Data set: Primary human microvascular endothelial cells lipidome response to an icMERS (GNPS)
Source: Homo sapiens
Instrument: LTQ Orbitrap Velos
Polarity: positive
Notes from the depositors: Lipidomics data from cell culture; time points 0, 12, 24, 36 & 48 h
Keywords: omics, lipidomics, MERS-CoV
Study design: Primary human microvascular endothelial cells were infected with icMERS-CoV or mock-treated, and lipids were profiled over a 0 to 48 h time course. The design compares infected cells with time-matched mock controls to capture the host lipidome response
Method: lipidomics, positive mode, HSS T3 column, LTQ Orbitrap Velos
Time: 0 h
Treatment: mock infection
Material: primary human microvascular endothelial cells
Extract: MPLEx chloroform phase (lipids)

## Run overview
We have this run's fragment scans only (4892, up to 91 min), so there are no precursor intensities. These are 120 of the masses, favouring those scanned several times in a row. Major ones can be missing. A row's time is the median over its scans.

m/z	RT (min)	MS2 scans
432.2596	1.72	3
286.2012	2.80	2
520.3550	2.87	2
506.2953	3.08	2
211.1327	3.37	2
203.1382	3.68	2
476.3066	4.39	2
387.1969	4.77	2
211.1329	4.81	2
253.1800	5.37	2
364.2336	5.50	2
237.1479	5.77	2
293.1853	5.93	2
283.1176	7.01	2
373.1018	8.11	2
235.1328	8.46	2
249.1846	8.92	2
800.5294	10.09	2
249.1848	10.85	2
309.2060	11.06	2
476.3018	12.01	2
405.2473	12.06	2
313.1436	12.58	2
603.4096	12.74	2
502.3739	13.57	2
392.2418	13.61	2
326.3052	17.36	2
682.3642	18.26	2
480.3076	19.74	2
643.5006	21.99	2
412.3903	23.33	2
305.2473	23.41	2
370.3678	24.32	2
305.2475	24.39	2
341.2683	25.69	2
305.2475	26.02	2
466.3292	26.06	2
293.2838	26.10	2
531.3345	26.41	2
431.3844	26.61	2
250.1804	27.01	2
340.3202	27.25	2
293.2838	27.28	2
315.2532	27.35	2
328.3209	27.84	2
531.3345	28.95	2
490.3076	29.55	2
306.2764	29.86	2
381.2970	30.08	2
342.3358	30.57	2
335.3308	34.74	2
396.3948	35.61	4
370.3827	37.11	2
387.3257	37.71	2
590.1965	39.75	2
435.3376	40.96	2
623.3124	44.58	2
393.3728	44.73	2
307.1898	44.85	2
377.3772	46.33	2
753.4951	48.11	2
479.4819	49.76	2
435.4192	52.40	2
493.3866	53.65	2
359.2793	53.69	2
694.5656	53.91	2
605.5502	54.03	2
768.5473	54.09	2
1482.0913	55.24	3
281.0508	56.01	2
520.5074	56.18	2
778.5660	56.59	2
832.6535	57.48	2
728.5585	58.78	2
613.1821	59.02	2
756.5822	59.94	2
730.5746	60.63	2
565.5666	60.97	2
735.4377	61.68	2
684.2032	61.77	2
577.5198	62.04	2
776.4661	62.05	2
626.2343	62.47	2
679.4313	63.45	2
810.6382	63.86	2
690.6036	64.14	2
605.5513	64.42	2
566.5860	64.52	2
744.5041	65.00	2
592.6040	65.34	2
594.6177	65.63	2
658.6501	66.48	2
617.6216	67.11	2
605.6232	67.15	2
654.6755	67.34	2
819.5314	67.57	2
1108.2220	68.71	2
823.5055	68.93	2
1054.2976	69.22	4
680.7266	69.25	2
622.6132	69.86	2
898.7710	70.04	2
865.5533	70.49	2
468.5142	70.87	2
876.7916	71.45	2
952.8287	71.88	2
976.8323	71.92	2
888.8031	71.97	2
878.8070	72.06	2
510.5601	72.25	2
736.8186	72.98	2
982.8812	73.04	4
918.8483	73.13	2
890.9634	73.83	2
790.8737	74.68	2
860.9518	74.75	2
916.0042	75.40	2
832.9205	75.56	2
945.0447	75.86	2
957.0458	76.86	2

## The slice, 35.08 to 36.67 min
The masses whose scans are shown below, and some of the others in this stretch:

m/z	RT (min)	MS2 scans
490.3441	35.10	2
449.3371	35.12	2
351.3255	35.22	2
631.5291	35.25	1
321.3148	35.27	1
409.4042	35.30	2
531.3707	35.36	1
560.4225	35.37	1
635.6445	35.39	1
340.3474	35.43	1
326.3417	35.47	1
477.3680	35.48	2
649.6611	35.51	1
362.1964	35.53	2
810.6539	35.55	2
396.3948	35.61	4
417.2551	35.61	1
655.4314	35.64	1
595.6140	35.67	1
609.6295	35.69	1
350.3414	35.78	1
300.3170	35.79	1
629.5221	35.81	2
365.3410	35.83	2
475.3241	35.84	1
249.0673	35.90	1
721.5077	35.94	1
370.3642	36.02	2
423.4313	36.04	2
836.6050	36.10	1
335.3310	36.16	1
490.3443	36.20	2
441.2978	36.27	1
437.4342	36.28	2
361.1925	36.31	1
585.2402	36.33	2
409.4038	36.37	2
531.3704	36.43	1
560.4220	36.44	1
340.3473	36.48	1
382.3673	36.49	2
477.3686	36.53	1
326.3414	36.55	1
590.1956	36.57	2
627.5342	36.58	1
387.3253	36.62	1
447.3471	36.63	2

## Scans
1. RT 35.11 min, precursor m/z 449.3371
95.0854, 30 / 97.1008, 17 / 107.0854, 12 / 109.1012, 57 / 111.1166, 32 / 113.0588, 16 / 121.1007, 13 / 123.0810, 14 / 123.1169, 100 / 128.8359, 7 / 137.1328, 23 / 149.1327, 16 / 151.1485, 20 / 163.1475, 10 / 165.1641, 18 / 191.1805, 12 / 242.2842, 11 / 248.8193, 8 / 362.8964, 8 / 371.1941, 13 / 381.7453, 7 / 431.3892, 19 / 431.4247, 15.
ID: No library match. Tentative formulas, best first: C26H45N2O4+, score 0.65. If right, neutral C26H44N2O4, [M+H]+. If C26H45N2O4+: assigned ions: 123.1169 C9H15+, 109.1012 C8H13+.

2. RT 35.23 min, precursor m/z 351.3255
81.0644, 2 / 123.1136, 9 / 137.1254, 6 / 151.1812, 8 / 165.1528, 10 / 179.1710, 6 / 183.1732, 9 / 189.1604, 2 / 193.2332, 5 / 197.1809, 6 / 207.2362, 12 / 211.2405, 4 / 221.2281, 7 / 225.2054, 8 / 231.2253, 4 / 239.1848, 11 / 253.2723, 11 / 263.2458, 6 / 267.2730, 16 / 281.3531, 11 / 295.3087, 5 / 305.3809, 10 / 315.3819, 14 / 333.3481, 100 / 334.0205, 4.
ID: Composition C23H43O2+; not identified further. A better scan would help confirm this. Some main peaks are unassigned, so the spectrum may be mixed.

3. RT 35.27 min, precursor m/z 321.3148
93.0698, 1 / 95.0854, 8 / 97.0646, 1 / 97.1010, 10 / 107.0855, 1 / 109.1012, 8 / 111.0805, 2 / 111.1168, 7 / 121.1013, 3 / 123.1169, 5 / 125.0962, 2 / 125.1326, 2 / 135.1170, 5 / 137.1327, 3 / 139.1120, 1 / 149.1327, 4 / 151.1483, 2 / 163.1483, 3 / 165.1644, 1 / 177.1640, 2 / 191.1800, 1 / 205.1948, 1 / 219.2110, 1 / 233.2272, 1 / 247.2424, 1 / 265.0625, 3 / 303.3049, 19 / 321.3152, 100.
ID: Fragment formulas: 303.3049 C22H39+, 109.1012 C8H13+, 97.1010 C7H13+, 95.0854 C7H11+. Level 3: related to the [M+H-H2O]+ ion of Lactobacillic acid, CCCCCCC1CC1CCCCCCCCCC(=O)O, with +C3H6 (+42.0470 Da). (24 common, 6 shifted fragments) Ion formula C22H41O+.

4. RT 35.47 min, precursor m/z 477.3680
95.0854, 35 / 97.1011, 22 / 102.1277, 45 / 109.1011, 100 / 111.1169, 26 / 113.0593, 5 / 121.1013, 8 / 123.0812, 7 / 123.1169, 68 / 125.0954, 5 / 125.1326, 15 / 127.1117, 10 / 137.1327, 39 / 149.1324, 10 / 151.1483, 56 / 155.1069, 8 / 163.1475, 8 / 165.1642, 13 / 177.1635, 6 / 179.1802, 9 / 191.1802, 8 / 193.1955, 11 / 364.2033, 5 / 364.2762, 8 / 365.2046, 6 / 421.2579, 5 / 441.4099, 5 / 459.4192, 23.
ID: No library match. Tentative formulas, best first: C28H49N2O4+, score 0.70. If right, neutral C28H48N2O4, [M+H]+. If C28H49N2O4+: assigned product ions: 151.1483 C11H19+, 123.1169 C9H15+, 109.1011 C8H13+.

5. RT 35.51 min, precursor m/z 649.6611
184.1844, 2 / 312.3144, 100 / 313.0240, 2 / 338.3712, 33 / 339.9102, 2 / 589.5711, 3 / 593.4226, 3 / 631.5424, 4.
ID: Tentatively N-[1-(icosanoylamino)ethyl]icosanamide, CCCCCCCCCCCCCCCCCCCC(=O)NC(C)NC(=O)CCCCCCCCCCCCCCCCCCC or a related isomer (C42H84N2O2, [M+H]+). A better scan would help confirm this.

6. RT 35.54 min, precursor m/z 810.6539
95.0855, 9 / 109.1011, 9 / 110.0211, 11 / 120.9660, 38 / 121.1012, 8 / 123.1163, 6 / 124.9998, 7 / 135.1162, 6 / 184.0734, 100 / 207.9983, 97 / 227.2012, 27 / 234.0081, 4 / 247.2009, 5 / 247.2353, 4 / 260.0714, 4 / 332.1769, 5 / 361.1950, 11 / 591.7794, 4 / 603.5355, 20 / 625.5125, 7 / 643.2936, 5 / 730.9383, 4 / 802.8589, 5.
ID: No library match. No formula scored well. By mass alone: 123.1163 C9H15+, 121.1012 C9H13+, 109.1011 C8H13+, 95.0855 C7H11+.

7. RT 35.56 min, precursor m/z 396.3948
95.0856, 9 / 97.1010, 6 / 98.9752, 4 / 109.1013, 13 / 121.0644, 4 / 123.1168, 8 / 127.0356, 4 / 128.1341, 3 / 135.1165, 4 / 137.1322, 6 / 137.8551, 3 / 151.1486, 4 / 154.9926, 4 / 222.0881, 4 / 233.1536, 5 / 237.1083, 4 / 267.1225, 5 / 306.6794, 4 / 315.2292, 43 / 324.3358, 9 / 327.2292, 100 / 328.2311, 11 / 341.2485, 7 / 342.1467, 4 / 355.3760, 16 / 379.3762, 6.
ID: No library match. No formula scored well. By mass alone: 137.1322 C10H17+, 123.1168 C9H15+, 109.1013 C8H13+, 97.1010 C7H13+, 95.0856 C7H11+.

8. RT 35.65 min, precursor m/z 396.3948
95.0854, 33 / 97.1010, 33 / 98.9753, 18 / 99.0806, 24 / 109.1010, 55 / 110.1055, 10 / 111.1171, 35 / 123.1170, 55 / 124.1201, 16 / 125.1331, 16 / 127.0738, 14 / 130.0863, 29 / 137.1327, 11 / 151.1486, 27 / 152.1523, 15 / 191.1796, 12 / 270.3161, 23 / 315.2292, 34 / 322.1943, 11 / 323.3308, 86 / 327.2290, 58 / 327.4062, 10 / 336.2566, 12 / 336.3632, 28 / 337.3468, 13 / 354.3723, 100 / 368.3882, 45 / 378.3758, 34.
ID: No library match. No formula scored well. By mass alone: 123.1170 C9H15+, 111.1171 C8H15+, 109.1010 C8H13+, 97.1010 C7H13+, 95.0854 C7H11+.

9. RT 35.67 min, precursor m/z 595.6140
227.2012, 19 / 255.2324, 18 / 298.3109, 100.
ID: Peaks explained: 298.3109 C19H40NO+, 255.2324 C16H31O2+, 227.2012 C14H27O2+. Composition C38H79N2O2+; not identified further.

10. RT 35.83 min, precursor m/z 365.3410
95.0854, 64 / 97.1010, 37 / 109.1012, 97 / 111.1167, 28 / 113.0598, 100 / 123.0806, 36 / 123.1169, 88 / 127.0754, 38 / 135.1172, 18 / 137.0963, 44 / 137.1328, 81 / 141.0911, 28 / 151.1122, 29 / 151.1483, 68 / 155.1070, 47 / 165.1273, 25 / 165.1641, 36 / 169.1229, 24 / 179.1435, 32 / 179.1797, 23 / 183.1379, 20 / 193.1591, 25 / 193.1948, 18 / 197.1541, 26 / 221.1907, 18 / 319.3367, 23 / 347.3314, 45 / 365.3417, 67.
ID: Assigned ions: 151.1483 C11H19+, 137.1328 C10H17+, 123.1169 C9H15+, 113.0598 C6H9O2+, 109.1012 C8H13+, 95.0854 C7H11+. Composition C24H45O2+; not identified further.

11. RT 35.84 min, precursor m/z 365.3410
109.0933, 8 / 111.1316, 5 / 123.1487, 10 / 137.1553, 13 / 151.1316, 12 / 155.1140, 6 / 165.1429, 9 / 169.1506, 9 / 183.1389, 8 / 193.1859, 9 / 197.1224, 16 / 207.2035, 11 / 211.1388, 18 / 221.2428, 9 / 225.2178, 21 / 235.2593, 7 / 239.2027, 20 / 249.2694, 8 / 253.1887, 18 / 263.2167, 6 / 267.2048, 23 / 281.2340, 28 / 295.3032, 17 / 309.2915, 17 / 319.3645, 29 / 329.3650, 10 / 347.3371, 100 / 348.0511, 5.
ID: Composition C24H45O2+; not identified further. A better scan would help confirm this. Some main peaks are unassigned, so the spectrum may be mixed.

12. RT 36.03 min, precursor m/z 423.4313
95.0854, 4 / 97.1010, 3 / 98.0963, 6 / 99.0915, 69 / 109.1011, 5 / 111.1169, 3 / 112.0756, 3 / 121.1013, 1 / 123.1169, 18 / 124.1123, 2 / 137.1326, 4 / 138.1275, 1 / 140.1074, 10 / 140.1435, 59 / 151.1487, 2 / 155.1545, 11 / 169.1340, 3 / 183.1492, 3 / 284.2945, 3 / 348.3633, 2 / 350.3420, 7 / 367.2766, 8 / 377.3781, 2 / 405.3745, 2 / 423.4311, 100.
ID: Tentatively N-(2,2,6,6-tetramethylpiperidin-4-yl)octadecanamide, CCCCCCCCCCCCCCCCCC(=O)NC1CC(C)(C)NC(C)(C)C1 or a related isomer (C27H54N2O, [M+H]+).

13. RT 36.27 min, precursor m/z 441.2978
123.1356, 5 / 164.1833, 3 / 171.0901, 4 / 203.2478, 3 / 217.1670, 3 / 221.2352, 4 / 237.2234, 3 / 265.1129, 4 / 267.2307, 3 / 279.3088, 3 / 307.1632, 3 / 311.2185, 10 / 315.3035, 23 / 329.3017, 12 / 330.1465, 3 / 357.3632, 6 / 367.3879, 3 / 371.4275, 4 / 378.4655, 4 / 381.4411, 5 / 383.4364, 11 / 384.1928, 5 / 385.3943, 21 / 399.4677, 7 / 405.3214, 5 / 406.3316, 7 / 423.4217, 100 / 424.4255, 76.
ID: Composition C26H42NaO4+; not identified further. This ion alone may not settle the call. Some main peaks are unassigned, so the spectrum may be mixed.

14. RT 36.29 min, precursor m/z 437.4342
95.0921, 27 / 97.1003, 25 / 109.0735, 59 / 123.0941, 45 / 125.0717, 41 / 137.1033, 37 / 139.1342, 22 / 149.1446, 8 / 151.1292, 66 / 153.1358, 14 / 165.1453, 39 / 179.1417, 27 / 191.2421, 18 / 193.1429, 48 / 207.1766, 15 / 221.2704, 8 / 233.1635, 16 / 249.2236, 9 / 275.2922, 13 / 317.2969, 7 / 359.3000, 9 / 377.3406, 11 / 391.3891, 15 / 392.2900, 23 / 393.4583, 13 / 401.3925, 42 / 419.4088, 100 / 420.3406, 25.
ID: Composition C29H57O2+; not identified further. A better scan would help confirm this. Some main peaks are unassigned, so the spectrum may be mixed.

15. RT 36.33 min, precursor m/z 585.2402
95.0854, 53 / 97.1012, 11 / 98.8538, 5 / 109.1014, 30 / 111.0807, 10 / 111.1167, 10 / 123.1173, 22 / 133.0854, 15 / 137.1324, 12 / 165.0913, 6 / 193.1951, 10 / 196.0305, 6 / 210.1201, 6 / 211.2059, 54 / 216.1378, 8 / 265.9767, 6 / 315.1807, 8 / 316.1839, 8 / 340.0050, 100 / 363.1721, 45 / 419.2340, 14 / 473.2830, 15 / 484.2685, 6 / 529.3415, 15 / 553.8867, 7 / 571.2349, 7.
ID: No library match. No formula scored well. By mass alone: 137.1324 C10H17+, 123.1173 C9H15+, 109.1014 C8H13+, 97.1012 C7H13+, 95.0854 C7H11+.

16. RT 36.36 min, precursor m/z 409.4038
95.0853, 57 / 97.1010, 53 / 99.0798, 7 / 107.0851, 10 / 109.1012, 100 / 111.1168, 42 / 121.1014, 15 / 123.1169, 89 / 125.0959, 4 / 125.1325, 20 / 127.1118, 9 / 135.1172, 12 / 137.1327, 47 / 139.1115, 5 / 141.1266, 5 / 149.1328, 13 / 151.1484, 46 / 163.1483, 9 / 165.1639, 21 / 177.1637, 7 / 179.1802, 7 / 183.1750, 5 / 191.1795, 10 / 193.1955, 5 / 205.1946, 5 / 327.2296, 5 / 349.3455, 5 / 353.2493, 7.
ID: Fragment formulas: 123.1169 C9H15+, 109.1012 C8H13+, 97.1010 C7H13+, 95.0853 C7H11+. C27H53O2+; most likely C27H52O2 as [M+H]+. No structure assigned.

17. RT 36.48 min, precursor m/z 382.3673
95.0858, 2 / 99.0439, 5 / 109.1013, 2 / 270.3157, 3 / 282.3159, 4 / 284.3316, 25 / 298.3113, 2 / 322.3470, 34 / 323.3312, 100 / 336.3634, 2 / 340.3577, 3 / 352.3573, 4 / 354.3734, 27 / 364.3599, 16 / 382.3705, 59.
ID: Fragment formulas: 354.3734 C23H48NO+, 323.3312 C22H43O+, 322.3470 C22H44N+. C24H48NO2+; most likely C24H47NO2 as [M+H]+. No structure assigned.

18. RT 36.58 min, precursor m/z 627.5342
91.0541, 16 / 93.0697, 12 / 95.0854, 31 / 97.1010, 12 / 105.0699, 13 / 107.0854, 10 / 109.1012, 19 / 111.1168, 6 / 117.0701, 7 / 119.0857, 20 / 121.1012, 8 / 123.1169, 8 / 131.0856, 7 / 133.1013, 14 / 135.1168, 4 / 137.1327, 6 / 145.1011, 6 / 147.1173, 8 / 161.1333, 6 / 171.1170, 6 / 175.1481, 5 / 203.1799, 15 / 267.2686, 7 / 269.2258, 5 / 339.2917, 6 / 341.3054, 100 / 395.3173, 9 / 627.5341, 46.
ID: Assigned ions: 341.3054 C21H41O3+, 119.0857 C9H11+, 95.0854 C7H11+. C41H71O4+; most likely C41H72O5 as [M+H-H2O]+. No structure assigned. Likely class: Glycerolipids.

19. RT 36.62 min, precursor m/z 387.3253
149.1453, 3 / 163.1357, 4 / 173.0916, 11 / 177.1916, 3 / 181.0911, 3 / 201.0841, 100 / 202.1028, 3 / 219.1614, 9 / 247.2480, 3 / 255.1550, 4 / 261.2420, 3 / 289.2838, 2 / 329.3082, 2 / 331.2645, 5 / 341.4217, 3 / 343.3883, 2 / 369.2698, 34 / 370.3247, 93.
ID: Tentative composition C24H44NaO2+. This ion alone may not settle the call. Some main peaks are unassigned, so the spectrum may be mixed.

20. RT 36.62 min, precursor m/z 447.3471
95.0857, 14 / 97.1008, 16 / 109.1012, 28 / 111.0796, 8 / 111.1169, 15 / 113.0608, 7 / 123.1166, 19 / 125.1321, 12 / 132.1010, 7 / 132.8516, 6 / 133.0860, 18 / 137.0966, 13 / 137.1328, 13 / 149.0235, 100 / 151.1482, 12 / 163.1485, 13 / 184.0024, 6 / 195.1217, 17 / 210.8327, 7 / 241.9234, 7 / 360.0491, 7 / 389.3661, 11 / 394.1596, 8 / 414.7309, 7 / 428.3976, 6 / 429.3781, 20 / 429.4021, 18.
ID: Fragment formulas: 149.0235 C8H5O3+, 109.1012 C8H13+. Tentative composition C28H47O4+. Likely class: Benzene and substituted derivatives.
Ranked candidates for C28H46O4 [M+H]+: Didecyl phthalate, CCCCCCCCCCOC(=O)c1ccccc1C(=O)OCCCCCCCCCC (7%); bis(2-propylheptyl) benzene-1,2-dicarboxylate, CCCCCC(CCC)COC(=O)c1ccccc1C(=O)OCC(CCC)CCCCC (5%); something else (88%)

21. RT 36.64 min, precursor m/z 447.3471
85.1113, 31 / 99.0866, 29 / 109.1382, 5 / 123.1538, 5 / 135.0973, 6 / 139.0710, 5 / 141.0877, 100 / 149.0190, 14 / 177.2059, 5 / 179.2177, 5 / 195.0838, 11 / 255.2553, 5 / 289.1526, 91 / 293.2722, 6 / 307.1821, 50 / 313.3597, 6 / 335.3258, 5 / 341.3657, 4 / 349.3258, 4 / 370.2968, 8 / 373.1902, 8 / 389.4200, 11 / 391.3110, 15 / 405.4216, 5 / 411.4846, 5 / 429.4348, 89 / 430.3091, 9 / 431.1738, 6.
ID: Tentative composition C28H47O4+. Some main peaks are unassigned, so the spectrum may be mixed.

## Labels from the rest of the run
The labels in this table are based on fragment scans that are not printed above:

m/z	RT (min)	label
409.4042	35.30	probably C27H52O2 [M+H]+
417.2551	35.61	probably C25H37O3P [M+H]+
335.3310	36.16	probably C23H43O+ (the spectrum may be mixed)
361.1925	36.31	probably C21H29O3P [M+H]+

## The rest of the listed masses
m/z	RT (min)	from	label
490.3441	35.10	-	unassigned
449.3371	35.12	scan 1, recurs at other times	unassigned (perhaps background, or a peak's tail)
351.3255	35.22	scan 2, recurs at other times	probably C23H43O2+ (the spectrum may be mixed) (perhaps background, or a peak's tail)
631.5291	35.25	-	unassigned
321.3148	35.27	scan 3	C22H41O+
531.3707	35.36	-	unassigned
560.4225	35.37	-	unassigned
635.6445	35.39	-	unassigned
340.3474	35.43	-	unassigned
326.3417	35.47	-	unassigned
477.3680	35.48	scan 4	unassigned
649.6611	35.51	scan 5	tentatively N-[1-(icosanoylamino)ethyl]icosanamide or an isomer, C42H84N2O2 [M+H]+
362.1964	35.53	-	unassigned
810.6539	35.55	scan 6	unassigned
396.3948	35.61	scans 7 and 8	unassigned
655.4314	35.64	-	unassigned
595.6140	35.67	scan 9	C38H79N2O2+
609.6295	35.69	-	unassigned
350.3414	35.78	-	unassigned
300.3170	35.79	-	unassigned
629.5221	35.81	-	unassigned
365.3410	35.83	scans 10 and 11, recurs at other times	C24H45O2+ (perhaps background, or a peak's tail)
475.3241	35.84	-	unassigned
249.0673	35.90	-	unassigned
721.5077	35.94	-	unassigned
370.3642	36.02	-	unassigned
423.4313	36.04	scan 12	tentatively N-(2,2,6,6-tetramethylpiperidin-4-yl)octadecanamide or an isomer, C27H54N2O [M+H]+, usually a lab contaminant
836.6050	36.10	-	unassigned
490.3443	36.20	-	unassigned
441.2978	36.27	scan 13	probably C26H42NaO4+ (the spectrum may be mixed)
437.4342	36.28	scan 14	probably C29H57O2+ (the spectrum may be mixed)
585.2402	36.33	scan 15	unassigned
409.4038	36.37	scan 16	probably C27H52O2 [M+H]+
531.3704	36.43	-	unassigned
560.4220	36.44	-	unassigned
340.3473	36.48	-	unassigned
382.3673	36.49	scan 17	probably C24H47NO2 [M+H]+
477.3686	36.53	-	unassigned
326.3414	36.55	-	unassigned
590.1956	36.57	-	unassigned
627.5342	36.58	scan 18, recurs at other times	probably C41H72O5 [M+H-H2O]+ (perhaps background, or a peak's tail)
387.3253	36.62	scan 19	tentatively C24H44NaO2+ (the spectrum may be mixed)
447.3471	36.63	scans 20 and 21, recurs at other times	tentatively C28H47O4+ (perhaps background, or a peak's tail)